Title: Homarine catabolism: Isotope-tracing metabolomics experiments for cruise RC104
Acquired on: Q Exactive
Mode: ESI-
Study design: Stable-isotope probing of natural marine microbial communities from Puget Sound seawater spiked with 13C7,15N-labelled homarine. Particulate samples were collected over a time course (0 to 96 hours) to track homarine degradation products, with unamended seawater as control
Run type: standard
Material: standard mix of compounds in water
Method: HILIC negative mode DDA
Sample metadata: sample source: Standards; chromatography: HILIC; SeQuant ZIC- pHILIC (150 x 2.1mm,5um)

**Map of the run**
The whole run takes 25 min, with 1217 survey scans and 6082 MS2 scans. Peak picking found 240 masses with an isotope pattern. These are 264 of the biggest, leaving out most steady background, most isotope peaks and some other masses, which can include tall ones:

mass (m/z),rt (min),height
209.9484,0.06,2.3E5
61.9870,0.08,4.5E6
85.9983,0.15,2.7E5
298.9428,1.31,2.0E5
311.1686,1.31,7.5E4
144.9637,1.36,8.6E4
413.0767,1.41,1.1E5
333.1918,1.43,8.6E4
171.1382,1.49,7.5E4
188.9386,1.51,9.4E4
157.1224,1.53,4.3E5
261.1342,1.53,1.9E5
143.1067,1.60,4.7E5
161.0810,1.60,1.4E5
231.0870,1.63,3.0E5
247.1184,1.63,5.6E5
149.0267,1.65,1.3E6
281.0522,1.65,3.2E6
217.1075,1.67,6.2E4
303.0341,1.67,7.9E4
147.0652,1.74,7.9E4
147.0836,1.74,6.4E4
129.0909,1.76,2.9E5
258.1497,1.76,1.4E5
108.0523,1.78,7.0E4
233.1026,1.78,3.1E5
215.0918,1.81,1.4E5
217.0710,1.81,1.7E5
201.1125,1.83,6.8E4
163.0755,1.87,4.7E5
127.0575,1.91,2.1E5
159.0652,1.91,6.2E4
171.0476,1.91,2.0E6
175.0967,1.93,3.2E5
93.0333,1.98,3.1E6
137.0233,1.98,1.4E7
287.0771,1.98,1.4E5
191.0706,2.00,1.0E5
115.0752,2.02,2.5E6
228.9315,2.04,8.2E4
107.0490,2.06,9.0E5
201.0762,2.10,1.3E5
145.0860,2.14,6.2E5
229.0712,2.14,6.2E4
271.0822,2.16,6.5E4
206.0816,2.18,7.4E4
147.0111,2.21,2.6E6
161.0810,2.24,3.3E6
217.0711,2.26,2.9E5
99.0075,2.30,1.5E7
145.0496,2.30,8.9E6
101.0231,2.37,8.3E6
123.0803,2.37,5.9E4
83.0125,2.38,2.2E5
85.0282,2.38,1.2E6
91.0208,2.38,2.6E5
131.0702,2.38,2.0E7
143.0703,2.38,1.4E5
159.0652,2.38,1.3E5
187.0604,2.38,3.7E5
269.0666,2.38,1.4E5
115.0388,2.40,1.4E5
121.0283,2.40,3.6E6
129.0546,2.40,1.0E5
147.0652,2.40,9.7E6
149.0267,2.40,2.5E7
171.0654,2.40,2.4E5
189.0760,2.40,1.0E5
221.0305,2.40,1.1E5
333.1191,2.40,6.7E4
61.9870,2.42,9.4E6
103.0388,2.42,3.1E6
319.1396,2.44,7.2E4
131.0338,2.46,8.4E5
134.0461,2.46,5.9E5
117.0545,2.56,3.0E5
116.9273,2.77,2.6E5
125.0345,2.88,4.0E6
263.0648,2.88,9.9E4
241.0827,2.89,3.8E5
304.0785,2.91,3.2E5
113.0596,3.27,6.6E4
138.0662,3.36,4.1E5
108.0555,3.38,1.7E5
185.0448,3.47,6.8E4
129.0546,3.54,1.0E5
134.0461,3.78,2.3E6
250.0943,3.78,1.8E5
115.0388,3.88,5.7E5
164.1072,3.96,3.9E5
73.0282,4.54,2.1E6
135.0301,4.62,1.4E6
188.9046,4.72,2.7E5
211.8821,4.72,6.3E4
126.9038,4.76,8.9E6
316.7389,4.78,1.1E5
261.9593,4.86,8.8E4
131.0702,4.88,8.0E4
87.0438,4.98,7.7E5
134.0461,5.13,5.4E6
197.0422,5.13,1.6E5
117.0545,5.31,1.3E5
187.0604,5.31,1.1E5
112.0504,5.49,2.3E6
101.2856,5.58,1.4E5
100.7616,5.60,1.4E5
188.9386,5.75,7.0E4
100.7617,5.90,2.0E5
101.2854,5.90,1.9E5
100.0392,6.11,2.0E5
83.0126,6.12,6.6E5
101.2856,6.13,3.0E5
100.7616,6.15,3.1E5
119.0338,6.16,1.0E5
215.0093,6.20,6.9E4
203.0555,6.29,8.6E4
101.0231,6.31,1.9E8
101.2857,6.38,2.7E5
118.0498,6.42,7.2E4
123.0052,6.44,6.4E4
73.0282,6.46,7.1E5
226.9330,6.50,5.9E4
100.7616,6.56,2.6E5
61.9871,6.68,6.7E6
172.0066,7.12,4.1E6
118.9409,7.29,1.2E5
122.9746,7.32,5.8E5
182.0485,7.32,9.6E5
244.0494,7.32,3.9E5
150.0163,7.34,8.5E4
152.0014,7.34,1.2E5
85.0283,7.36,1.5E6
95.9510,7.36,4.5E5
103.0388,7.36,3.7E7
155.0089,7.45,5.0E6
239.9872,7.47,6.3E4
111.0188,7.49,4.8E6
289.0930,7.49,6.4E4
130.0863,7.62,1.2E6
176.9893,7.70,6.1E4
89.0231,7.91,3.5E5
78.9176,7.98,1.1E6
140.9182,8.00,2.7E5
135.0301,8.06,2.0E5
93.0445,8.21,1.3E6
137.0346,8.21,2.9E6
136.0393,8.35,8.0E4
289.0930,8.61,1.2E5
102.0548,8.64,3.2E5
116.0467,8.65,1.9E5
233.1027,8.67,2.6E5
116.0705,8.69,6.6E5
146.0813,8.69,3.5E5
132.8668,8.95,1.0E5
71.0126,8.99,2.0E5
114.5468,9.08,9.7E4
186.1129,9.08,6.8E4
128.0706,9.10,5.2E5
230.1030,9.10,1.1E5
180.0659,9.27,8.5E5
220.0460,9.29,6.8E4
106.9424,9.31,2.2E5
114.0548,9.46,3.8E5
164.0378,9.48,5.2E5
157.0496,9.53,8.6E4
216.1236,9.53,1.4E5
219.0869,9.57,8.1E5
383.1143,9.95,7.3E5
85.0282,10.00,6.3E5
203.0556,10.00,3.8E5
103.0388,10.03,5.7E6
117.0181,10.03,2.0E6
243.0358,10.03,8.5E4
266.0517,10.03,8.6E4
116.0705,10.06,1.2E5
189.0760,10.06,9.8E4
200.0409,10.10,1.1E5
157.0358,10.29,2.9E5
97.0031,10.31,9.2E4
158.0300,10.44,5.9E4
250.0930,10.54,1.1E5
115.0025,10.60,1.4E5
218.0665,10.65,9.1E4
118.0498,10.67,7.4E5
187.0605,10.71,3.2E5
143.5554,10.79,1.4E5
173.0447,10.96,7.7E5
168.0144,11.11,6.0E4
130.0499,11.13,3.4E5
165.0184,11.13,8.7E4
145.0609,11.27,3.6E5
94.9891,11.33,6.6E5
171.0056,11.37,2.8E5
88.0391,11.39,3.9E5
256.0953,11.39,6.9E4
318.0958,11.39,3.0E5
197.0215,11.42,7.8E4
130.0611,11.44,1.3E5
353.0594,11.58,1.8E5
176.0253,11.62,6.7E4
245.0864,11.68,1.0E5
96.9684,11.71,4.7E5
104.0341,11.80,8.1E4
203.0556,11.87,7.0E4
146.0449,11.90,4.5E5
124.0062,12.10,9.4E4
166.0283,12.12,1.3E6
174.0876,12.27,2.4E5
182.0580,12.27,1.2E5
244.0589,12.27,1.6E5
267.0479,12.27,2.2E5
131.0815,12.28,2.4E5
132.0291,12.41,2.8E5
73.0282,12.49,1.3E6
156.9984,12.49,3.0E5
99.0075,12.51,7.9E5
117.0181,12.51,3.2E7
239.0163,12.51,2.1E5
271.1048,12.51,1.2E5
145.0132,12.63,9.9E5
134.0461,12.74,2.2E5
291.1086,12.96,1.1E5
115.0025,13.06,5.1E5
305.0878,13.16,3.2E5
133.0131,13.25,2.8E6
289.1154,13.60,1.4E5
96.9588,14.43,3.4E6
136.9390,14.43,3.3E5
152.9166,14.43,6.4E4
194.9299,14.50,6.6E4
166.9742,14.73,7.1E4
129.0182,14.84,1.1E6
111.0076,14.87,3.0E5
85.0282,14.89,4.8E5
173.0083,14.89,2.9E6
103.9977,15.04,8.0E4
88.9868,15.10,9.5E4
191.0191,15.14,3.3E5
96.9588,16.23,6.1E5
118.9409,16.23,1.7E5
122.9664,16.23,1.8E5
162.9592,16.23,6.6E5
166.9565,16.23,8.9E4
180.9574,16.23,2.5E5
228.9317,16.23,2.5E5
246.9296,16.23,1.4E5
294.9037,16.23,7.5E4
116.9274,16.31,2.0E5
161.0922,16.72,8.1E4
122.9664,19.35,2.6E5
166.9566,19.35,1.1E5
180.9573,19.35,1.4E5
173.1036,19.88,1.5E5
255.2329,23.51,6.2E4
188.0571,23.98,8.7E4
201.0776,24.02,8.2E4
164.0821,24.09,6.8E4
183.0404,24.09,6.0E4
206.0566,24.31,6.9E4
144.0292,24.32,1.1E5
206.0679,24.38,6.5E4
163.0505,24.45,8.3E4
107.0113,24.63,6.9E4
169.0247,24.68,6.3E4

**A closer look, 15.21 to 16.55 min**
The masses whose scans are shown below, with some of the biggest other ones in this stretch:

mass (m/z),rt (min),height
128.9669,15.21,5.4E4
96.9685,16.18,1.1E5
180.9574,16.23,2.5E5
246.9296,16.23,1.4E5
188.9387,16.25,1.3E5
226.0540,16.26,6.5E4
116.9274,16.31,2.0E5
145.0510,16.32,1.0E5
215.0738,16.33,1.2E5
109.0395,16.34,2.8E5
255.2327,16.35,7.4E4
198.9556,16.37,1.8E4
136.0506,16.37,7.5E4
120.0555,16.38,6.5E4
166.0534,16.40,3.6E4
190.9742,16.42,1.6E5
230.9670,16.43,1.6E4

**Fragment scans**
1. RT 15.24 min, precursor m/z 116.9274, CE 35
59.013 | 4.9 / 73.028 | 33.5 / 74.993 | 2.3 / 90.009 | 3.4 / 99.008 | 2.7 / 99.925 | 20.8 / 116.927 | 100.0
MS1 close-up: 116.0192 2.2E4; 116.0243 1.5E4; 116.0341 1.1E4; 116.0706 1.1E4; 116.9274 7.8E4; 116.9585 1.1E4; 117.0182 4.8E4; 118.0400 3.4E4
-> No annotation. The spectrum may be mixed.

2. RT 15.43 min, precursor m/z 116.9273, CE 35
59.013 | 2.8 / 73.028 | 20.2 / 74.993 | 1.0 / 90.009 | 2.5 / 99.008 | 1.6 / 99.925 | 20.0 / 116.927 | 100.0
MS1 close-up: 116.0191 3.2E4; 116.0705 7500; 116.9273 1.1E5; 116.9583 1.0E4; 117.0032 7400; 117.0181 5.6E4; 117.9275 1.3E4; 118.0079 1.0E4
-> No confident match or formula.

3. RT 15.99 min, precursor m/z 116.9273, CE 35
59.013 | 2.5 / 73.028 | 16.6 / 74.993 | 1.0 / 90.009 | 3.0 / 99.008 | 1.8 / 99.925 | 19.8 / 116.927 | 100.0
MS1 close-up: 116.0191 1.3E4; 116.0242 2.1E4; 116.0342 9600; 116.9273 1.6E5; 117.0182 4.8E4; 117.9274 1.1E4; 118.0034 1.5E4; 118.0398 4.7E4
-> Unassigned.

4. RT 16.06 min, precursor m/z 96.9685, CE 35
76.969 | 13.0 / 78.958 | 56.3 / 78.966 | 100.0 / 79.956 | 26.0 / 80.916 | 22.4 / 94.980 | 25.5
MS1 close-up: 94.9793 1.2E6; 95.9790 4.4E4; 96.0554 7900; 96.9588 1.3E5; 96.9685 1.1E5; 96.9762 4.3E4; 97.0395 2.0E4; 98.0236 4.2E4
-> Likely inorganic or metal-containing ion. Estimated probability 0.80. The spectrum may be mixed.

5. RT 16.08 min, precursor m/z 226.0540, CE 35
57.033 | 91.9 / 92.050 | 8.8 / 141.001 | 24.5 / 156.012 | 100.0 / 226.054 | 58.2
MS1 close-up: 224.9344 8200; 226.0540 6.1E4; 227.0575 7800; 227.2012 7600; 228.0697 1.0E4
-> Peaks explained: 156.012 C6H6NO2S-, 141.001 C6H5O2S-, 92.050 C6H6N-, 57.033 C3H5O-. Tentatively N-(3-oxobutyl)benzenesulfonamide, CC(=O)CCNS(=O)(=O)c1ccccc1 (C10H13NO3S, [M-H]-). Estimated probability 0.54. Likely class: Benzene and substituted derivatives.
Chance of each structure for C10H13NO3S [M-H]-:
- N-(3-oxobutyl)benzenesulfonamide, CC(=O)CCNS(=O)(=O)c1ccccc1 0.54
- CC(C=O)CNS(=O)(=O)c1ccccc1 (in silico) 0.03
- not listed 0.43

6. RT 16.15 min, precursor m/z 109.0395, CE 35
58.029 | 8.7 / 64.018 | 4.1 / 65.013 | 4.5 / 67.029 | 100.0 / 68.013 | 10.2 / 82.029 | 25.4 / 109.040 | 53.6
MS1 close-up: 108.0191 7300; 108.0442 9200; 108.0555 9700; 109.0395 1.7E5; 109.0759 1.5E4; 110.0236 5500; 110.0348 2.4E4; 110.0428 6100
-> Precursor loses HCN to 82.029, C2H2O to 67.029. Low-mass fragments fit 68.013 C3H2NO-, 67.029 C3H3N2-.

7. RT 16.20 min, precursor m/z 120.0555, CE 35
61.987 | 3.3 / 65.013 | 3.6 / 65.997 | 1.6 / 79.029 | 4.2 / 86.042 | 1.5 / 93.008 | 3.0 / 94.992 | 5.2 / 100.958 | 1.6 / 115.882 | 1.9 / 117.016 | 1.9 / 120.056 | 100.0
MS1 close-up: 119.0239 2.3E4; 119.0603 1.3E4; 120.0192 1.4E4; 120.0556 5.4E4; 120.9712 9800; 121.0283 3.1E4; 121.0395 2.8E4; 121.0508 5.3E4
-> Ion formula probably C6H6N3-. This scan alone may not settle the call.

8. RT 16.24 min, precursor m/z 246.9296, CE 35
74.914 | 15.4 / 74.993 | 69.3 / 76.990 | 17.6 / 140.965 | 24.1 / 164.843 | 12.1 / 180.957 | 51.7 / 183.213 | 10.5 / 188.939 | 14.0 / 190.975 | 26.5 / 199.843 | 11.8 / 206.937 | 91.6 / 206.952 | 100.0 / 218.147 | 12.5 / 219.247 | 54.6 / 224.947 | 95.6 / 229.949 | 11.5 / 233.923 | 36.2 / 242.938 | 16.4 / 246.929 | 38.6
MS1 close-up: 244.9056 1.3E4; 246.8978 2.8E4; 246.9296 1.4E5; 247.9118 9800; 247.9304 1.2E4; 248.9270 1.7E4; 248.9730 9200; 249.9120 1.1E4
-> Likely inorganic or metal-containing ion. This scan alone may not settle the call. Estimated probability 0.78.

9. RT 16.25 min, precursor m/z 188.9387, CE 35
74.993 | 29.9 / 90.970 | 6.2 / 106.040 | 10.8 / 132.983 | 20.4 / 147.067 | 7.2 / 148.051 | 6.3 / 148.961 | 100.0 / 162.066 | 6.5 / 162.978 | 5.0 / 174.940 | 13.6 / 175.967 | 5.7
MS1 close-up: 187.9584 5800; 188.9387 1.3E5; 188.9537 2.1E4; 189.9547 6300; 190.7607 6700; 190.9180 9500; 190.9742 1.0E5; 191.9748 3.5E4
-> Likely inorganic or metal-containing ion. This scan alone may not settle the call. Estimated probability 0.78.

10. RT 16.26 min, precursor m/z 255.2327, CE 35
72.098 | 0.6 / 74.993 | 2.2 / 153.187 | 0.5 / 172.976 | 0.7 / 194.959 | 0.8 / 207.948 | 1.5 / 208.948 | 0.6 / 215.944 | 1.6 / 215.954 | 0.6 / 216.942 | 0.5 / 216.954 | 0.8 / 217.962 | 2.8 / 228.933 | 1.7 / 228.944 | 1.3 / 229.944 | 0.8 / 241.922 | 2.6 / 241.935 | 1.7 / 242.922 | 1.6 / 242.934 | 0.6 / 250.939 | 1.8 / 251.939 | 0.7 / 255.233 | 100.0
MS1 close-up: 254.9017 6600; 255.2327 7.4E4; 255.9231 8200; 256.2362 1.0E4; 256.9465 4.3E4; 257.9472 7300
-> The ion is C16H31O2-.

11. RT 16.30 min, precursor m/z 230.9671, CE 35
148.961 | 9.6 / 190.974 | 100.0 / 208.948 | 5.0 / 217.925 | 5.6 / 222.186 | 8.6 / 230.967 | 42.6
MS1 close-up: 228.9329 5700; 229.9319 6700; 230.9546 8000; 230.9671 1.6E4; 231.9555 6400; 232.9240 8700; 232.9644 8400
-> Likely inorganic or metal-containing ion. Estimated probability 0.80.

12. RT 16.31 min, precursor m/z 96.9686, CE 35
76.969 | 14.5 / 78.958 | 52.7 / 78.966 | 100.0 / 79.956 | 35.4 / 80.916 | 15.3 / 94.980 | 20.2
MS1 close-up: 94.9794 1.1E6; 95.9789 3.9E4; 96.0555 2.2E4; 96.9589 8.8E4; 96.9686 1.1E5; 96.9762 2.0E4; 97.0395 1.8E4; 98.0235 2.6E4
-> Likely inorganic or metal-containing ion. Estimated probability 0.80. The spectrum may be mixed.

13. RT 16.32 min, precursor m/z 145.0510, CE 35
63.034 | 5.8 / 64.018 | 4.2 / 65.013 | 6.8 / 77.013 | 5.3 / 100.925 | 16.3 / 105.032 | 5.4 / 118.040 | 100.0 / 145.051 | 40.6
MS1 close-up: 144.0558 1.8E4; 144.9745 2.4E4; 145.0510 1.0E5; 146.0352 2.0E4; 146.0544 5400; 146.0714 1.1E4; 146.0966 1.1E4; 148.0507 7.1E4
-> Fragment formulas: 118.040 C6H4N3-, 77.013 C4HN2-, 65.013 C3HN2-, 64.018 C4H2N-. C7H5N4-; most likely C7H6N4 as [M-H]-. No structure assigned. Estimated probability 0.79.

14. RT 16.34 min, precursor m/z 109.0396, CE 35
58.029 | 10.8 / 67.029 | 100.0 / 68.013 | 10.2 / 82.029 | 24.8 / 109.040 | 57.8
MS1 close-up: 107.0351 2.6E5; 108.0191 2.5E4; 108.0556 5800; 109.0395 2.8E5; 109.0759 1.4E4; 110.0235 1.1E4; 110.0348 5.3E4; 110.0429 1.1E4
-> Ion formula probably C5H5N2O-. The call may need more than this one scan. Estimated probability 0.75.

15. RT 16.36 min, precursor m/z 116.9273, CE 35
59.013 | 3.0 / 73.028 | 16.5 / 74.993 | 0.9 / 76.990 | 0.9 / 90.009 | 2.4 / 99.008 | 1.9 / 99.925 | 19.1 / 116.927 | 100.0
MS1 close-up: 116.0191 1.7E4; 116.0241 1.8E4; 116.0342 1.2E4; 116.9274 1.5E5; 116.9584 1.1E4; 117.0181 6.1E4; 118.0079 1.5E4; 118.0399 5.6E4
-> Not annotated.

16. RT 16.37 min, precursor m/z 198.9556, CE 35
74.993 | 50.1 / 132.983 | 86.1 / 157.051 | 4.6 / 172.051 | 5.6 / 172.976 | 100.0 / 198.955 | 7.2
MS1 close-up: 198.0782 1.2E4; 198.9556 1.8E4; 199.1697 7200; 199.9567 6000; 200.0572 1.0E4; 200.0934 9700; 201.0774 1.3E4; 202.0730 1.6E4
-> Likely inorganic or metal-containing ion. Estimated probability 0.80.

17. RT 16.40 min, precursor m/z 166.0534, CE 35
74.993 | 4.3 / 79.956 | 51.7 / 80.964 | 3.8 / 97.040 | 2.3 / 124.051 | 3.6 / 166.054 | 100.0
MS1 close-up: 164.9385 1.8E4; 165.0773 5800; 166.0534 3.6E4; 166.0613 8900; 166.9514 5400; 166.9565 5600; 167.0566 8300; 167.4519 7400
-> No confident match or formula.

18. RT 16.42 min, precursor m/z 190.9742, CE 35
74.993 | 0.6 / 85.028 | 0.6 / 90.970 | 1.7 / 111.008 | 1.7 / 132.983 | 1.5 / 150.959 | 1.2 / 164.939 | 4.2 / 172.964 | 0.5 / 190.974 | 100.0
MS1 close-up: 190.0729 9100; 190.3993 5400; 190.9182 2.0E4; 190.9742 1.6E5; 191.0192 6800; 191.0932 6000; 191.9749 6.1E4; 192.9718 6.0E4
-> Precursor loses HPO3 to 111.008. Low-mass fragments fit 111.008 C5H3O3-.

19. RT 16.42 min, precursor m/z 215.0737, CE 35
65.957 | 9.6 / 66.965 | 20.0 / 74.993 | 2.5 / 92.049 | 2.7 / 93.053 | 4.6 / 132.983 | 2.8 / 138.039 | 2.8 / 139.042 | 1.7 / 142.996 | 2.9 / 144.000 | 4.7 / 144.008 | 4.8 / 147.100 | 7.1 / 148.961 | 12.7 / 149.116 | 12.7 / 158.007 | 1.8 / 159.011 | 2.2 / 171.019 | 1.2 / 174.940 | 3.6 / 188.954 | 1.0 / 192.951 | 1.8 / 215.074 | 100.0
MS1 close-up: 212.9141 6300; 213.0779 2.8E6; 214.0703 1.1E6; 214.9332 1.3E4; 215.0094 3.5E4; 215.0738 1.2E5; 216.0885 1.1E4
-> Precursor loses C4H8 to 159.011.

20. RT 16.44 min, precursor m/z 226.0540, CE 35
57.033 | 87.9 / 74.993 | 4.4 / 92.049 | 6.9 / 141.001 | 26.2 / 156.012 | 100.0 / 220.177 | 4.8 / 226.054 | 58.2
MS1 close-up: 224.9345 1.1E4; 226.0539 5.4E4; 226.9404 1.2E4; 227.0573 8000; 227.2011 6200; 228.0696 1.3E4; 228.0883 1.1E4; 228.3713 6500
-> Peaks explained: 156.012 C6H6NO2S-, 57.033 C3H5O-. Tentatively N-(3-oxobutyl)benzenesulfonamide, CC(=O)CCNS(=O)(=O)c1ccccc1 (C10H13NO3S, [M-H]-). Estimated probability 0.54.
Chance of each structure for C10H13NO3S [M-H]-:
- N-(3-oxobutyl)benzenesulfonamide, CC(=O)CCNS(=O)(=O)c1ccccc1 0.54
- CC(C=O)CNS(=O)(=O)c1ccccc1 (in silico) 0.03
- not listed 0.43

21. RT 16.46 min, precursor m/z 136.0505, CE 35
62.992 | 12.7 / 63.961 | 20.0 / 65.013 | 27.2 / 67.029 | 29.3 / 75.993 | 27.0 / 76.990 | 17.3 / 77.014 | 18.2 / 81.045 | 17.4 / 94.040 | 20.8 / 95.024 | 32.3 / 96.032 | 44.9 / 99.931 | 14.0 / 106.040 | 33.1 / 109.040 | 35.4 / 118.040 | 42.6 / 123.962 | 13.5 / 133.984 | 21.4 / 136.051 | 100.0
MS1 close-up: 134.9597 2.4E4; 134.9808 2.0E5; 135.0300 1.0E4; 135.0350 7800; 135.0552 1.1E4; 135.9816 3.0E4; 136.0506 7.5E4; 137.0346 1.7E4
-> Ion formula probably C6H6N3O-. This scan alone may not settle the call. Estimated probability 0.82.

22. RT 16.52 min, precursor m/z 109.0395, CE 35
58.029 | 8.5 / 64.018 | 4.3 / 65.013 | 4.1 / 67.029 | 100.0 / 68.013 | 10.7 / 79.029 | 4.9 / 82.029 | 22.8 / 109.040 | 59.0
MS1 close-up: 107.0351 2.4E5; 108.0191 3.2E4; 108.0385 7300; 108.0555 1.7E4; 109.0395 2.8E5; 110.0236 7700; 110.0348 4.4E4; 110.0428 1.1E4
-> Precursor loses HCN to 82.029, C2H2O to 67.029. Low-mass fragments fit 68.013 C3H2NO-, 67.029 C3H3N2-.

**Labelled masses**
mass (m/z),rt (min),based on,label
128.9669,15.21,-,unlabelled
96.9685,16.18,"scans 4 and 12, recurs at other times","probably an inorganic or metal-containing ion (perhaps background, or a peak's tail)"
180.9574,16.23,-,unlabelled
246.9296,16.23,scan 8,probably an inorganic or metal-containing ion
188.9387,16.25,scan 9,probably an inorganic or metal-containing ion
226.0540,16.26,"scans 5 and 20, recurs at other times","tentatively N-(3-oxobutyl)benzenesulfonamide, C10H13NO3S [M-H]- (perhaps background, or a peak's tail)"
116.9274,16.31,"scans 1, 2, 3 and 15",unlabelled
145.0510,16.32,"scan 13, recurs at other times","probably C7H6N4 [M-H]- (perhaps background, or a peak's tail)"
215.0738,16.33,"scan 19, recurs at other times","unlabelled (perhaps background, or a peak's tail)"
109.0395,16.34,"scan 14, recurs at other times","tentatively C5H5N2O- (perhaps background, or a peak's tail)"
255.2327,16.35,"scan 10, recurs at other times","probably C16H31O2- (perhaps background, or a peak's tail)"
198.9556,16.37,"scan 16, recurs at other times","probably an inorganic or metal-containing ion (perhaps background, or a peak's tail)"
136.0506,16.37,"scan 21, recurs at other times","tentatively C6H6N3O- (perhaps background, or a peak's tail)"
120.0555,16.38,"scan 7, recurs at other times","tentatively C6H6N3- (perhaps background, or a peak's tail)"
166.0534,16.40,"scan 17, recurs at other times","unlabelled (perhaps background, or a peak's tail)"
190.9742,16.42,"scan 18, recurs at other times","unlabelled (perhaps background, or a peak's tail)"
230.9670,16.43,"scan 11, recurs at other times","probably an inorganic or metal-containing ion (perhaps background, or a peak's tail)"